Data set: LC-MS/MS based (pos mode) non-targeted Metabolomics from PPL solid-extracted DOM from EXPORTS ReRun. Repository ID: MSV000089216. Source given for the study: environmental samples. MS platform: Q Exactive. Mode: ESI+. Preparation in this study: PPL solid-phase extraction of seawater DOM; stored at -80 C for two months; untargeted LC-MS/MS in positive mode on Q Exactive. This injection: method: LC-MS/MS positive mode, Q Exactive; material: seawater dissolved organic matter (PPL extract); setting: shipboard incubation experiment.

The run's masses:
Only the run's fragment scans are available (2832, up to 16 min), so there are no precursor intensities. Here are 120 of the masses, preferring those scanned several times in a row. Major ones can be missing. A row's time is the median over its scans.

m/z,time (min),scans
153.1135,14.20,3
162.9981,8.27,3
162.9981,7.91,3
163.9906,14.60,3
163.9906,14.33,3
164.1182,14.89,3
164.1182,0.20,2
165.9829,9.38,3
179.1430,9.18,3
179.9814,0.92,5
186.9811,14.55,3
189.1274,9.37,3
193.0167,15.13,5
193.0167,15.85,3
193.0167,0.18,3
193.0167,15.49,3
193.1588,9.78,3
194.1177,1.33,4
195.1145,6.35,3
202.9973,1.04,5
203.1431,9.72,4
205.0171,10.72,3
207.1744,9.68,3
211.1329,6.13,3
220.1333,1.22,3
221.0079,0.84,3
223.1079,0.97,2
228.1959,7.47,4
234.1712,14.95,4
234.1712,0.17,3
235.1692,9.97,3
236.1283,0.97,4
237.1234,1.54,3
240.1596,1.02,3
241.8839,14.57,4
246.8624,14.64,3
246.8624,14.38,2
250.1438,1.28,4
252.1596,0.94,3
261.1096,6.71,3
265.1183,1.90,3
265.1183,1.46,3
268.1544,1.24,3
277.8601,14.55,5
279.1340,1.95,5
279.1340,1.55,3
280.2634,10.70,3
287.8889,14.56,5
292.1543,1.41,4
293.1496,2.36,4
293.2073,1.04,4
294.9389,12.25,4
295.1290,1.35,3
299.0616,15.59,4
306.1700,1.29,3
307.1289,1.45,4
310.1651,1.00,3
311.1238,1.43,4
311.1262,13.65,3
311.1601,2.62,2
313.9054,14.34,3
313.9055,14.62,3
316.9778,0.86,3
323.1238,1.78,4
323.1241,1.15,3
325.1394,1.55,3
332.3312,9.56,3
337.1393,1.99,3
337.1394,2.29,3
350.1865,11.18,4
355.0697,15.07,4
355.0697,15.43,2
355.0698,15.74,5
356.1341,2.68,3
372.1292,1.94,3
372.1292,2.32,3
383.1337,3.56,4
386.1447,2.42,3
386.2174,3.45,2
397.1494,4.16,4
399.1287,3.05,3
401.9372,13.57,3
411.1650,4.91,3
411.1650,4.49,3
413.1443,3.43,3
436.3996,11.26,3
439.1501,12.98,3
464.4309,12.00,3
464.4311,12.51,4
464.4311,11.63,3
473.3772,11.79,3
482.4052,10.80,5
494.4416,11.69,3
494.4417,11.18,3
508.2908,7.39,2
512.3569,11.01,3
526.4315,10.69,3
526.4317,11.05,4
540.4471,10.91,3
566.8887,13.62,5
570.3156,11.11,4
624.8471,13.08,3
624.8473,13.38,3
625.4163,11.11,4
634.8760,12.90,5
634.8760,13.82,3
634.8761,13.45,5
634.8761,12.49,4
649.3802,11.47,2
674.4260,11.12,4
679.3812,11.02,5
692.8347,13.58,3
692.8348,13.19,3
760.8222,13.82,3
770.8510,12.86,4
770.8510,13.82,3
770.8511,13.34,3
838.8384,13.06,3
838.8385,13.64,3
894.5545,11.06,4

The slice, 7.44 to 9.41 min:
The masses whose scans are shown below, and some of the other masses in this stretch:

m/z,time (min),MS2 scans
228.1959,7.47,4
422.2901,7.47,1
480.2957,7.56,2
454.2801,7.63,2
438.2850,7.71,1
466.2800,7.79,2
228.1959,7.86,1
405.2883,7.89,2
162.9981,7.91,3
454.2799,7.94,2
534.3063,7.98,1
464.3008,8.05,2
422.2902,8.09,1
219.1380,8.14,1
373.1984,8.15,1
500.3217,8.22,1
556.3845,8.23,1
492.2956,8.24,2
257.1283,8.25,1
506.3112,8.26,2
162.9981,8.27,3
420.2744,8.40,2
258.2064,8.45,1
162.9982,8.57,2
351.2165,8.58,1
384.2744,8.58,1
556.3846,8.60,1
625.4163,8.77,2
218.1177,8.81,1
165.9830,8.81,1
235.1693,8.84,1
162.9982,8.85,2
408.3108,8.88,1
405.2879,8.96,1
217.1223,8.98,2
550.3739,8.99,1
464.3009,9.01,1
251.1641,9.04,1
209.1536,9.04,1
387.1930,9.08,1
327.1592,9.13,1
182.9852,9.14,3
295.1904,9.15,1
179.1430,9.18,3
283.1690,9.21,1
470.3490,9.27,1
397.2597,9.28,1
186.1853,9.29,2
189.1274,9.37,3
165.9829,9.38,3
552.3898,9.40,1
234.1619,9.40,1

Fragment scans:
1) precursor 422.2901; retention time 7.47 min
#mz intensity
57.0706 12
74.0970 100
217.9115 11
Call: Ion formula probably C24H40NO5+. This scan alone may not settle the call.
Fragment ions: 74.0970: C4H12N+ | 57.0706: C4H9+

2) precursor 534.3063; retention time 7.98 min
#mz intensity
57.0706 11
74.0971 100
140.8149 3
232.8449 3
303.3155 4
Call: Ranked ion formulas (unconfirmed): C29H44NO8+, score 0.35. Fragments with one fitting formula: 74.0971 C4H12N+.

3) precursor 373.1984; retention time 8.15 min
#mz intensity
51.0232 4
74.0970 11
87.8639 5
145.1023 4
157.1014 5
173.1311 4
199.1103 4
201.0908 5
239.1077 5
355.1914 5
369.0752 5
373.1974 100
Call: Ion formula probably C20H30NaO5+.

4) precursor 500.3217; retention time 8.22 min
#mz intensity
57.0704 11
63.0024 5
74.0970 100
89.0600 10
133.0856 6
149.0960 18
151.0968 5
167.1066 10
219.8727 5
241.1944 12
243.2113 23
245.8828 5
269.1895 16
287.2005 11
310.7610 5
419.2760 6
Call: Fragments with one fitting formula: 151.0968 C6H15O4+, 149.0960 C10H13O+, 89.0600 C4H9O2+, 74.0970 C4H12N+, 57.0704 C4H9+.

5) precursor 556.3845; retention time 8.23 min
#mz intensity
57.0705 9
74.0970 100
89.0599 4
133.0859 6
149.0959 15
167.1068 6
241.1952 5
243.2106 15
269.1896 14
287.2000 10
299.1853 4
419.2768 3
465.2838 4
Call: Fragments with one fitting formula: 149.0959 C10H13O+, 133.0859 C6H13O3+, 74.0970 C4H12N+, 57.0705 C4H9+.

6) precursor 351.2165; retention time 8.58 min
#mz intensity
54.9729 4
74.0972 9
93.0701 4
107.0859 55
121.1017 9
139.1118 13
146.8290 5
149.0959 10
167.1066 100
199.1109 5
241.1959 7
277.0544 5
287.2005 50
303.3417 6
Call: Composition C20H31O5+; not identified further.
Fragment ions: 287.2005: C19H27O2+ (loss of CH2O2 + H2O) | 241.1959: C18H25+ | 167.1066: C10H15O2+ | 149.0959: C10H13O+ | 139.1118: C9H15O+ | 121.1017: C9H13+ | 107.0859: C8H11+ | 93.0701: C7H9+

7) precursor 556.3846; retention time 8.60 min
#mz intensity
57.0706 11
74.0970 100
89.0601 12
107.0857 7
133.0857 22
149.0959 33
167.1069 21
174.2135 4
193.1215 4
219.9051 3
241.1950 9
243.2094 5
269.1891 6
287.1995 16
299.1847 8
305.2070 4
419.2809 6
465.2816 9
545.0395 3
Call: Fragments with one fitting formula: 149.0959 C10H13O+, 133.0857 C6H13O3+, 107.0857 C8H11+, 89.0601 C4H9O2+, 74.0970 C4H12N+.

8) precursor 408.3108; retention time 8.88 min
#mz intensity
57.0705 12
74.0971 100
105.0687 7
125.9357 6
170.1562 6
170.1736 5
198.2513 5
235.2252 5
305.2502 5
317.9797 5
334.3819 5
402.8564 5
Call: Composition C24H42NO4+; not identified further. This scan alone may not settle the call.
Fragment ions: 74.0971: C4H12N+ | 57.0705: C4H9+

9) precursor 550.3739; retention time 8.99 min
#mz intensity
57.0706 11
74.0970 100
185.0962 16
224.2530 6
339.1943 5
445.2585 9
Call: Ranked ion formulas (unconfirmed): C31H52NO7+, score 0.51. Assuming C31H52NO7+: fragment formulas: 185.0962 C13H13O+, 74.0970 C4H12N+, 57.0706 C4H9+.

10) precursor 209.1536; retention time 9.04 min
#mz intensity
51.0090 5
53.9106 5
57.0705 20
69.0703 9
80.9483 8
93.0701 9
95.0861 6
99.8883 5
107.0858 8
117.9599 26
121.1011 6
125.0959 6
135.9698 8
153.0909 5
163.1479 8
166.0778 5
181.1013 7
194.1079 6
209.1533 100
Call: Ion formula probably C13H21O2+.
Fragment ions: 209.1533: C13H21O2+ precursor | 163.1479: C12H19+ (loss of CH2O2) | 153.0909: C9H13O2+ (loss of C4H8) | 125.0959: C8H13O+ (loss of C5H8O) | 121.1011: C9H13+ (loss of C4H8O2) | 107.0858: C8H11+ | 95.0861: C7H11+ | 93.0701: C7H9+ | 69.0703: C5H9+ | 57.0705: C4H9+
Chance of each structure for C13H20O2 [M+H]+: Carvyl propionate, C=C(C)C1CC=C(C)C(OC(=O)CC)C1: 0.09 | C=CCC12C(=O)OC(C)(C)C1CCC2C: 0.03 | not listed: 0.88

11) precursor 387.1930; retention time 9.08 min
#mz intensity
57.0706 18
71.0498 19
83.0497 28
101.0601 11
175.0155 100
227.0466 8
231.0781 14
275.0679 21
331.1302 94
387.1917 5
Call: Ion formula probably C21H27N2O5+.
Fragment ions: 387.1917: C21H27N2O5+ precursor | 331.1302: C17H19N2O5+ (loss of C4H8) | 227.0466: C12H7N2O3+ | 101.0601: C5H9O2+ | 83.0497: C5H7O+ | 71.0498: C4H7O+ | 57.0706: C4H9+

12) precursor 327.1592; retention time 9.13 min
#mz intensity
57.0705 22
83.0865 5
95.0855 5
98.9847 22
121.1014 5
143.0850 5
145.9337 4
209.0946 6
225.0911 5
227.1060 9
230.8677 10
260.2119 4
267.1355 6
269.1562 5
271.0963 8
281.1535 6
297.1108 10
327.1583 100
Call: Ion formula probably C20H23O4+. This scan alone may not settle the call.

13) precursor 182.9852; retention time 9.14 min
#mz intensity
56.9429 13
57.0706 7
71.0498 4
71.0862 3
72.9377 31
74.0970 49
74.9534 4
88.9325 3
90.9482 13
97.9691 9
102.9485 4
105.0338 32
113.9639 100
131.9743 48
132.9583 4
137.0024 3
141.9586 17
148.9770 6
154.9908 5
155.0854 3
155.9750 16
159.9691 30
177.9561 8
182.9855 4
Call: Likely inorganic or metal-containing ion.

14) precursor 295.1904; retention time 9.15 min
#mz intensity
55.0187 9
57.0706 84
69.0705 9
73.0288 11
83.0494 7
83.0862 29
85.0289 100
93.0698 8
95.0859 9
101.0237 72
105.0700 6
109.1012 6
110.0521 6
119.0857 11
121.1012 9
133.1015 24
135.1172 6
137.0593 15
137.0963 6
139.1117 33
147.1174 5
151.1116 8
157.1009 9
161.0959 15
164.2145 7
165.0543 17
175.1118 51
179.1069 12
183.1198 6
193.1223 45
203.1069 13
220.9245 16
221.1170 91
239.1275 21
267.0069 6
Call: C17H27O4+; most likely C17H26O4 as [M+H]+. No structure assigned.
Fragment ions: 239.1275: C13H19O4+ (loss of C4H8) | 221.1170: C13H17O3+ (loss of C4H10O) | 193.1223: C12H17O2+ | 179.1069: C11H15O2+ | 175.1118: C12H15O+ | 165.0543: C9H9O3+ | 161.0959: C11H13O+ | 157.1009: C12H13+ | 151.1116: C10H15O+ | 147.1174: C11H15+ | 139.1117: C9H15O+ | 137.0963: C9H13O+ | 137.0593: C8H9O2+ | 135.1172: C10H15+ | 133.1015: C10H13+ | 121.1012: C9H13+ | 119.0857: C9H11+ | 109.1012: C8H13+ | 105.0700: C8H9+ | 101.0237: C4H5O3+ | 95.0859: C7H11+ | 93.0698: C7H9+ | 85.0289: C4H5O2+ | 83.0862: C6H11+ | 83.0494: C5H7O+ | 73.0288: C3H5O2+ | 69.0705: C5H9+ | 57.0706: C4H9+ | 55.0187: C3H3O+

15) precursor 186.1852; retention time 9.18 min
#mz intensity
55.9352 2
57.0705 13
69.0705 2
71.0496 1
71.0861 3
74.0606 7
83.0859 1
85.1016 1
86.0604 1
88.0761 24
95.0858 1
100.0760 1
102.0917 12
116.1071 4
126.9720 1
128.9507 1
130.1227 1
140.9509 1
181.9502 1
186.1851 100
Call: Likely undecanamide, CCCCCCCCCCC(N)=O or a close isomer (C11H23NO, [M+H]+).
Fragment ions: 186.1851: C11H24NO+ precursor | 130.1227: C7H16NO+ (loss of C4H8) | 116.1071: C6H14NO+ (loss of C5H10) | 102.0917: C5H12NO+ (loss of C6H12) | 88.0761: C4H10NO+ (loss of C7H14) | 85.1016: C6H13+ | 83.0859: C6H11+ | 74.0606: C3H8NO+ | 71.0861: C5H11+ | 71.0496: C4H7O+ | 69.0705: C5H9+ | 57.0705: C4H9+

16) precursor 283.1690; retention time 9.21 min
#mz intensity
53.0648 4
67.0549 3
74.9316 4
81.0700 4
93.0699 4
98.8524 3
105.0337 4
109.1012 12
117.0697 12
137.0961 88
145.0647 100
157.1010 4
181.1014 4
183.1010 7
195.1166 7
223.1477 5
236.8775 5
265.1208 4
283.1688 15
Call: C19H23O2+; most likely C19H22O2 as [M+H]+. No structure assigned.
Fragment ions: 283.1688: C19H23O2+ precursor | 223.1477: C17H19+ (loss of C2H4O2) | 195.1166: C15H15+ (loss of C4H8O2) | 157.1010: C12H13+ | 145.0647: C10H9O+ | 137.0961: C9H13O+ | 117.0697: C9H9+ | 109.1012: C8H13+ | 105.0337: C7H5O+

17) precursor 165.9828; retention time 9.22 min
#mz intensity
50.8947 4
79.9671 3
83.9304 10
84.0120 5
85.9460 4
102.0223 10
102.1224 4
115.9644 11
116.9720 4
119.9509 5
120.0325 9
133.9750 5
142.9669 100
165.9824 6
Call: Likely inorganic or metal-containing ion.

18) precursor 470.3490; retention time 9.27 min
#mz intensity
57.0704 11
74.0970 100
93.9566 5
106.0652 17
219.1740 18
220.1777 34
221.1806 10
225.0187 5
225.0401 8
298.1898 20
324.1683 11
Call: Fragments with one fitting formula: 106.0652 C7H8N+, 74.0970 C4H12N+, 57.0704 C4H9+.

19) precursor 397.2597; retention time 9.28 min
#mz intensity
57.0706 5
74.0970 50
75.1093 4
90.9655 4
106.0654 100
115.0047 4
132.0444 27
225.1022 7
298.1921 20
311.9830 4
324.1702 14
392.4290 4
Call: Tentatively CCCCNC(=O)Nc1ccc(Cc2ccc(NC(=O)NCCCC)cc2)cc1 (C23H32N4O2, [M+H]+).
Fragment ions: 298.1921: C18H24N3O+ (loss of C5H9NO) | 225.1022: C14H13N2O+ | 132.0444: C8H6NO+ | 106.0654: C7H8N+ | 74.0970: C4H12N+ | 57.0706: C4H9+
Chance of each structure for C23H32N4O2 [M+H]+: CCCCNC(=O)Nc1ccc(Cc2ccc(NC(=O)NCCCC)cc2)cc1: 0.50 | CC(C)CNC(=O)Nc1ccc(Cc2ccc(NC(=O)NCC(C)C)cc2)cc1: 0.13 | not listed: 0.37

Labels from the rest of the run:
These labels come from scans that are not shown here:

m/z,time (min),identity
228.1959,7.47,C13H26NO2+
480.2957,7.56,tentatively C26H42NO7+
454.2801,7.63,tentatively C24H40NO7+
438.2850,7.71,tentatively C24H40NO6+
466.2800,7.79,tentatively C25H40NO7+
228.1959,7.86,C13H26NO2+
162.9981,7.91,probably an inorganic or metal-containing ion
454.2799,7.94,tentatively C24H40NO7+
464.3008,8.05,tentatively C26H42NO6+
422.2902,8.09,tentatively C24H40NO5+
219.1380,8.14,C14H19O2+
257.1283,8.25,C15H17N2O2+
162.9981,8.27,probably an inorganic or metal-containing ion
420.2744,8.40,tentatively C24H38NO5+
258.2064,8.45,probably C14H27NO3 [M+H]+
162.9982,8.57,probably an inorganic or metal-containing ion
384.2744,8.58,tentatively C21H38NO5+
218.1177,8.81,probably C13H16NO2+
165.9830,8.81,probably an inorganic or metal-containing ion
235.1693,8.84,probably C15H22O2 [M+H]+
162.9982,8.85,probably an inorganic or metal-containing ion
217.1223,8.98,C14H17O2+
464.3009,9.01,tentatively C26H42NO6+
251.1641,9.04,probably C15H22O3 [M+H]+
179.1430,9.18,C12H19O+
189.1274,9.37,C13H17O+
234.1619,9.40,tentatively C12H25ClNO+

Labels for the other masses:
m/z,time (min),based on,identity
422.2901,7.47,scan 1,tentatively C24H40NO5+
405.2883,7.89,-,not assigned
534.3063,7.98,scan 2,not assigned
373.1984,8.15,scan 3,tentatively C20H30NaO5+
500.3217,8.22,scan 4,not assigned
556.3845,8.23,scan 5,not assigned
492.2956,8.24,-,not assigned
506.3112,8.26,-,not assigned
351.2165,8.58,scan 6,C20H31O5+
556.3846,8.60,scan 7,not assigned
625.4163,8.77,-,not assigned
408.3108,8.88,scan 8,probably C24H42NO4+
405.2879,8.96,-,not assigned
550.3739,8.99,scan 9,not assigned
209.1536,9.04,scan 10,tentatively C13H21O2+
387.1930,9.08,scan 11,tentatively C21H27N2O5+
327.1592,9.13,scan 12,tentatively C20H23O4+
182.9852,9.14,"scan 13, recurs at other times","probably an inorganic or metal-containing ion (perhaps background, or a peak's tail)"
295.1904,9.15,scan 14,probably C17H26O4 [M+H]+
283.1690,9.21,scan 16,probably C19H22O2 [M+H]+
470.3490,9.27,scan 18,not assigned
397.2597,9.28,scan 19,"tentatively CCCCNC(=O)Nc1ccc(Cc2ccc(NC(=O)NCCCC)cc2)cc1, C23H32N4O2 [M+H]+, usually a lab contaminant"
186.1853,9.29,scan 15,"likely undecanamide or an isomer, C11H23NO [M+H]+"
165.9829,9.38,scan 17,probably an inorganic or metal-containing ion
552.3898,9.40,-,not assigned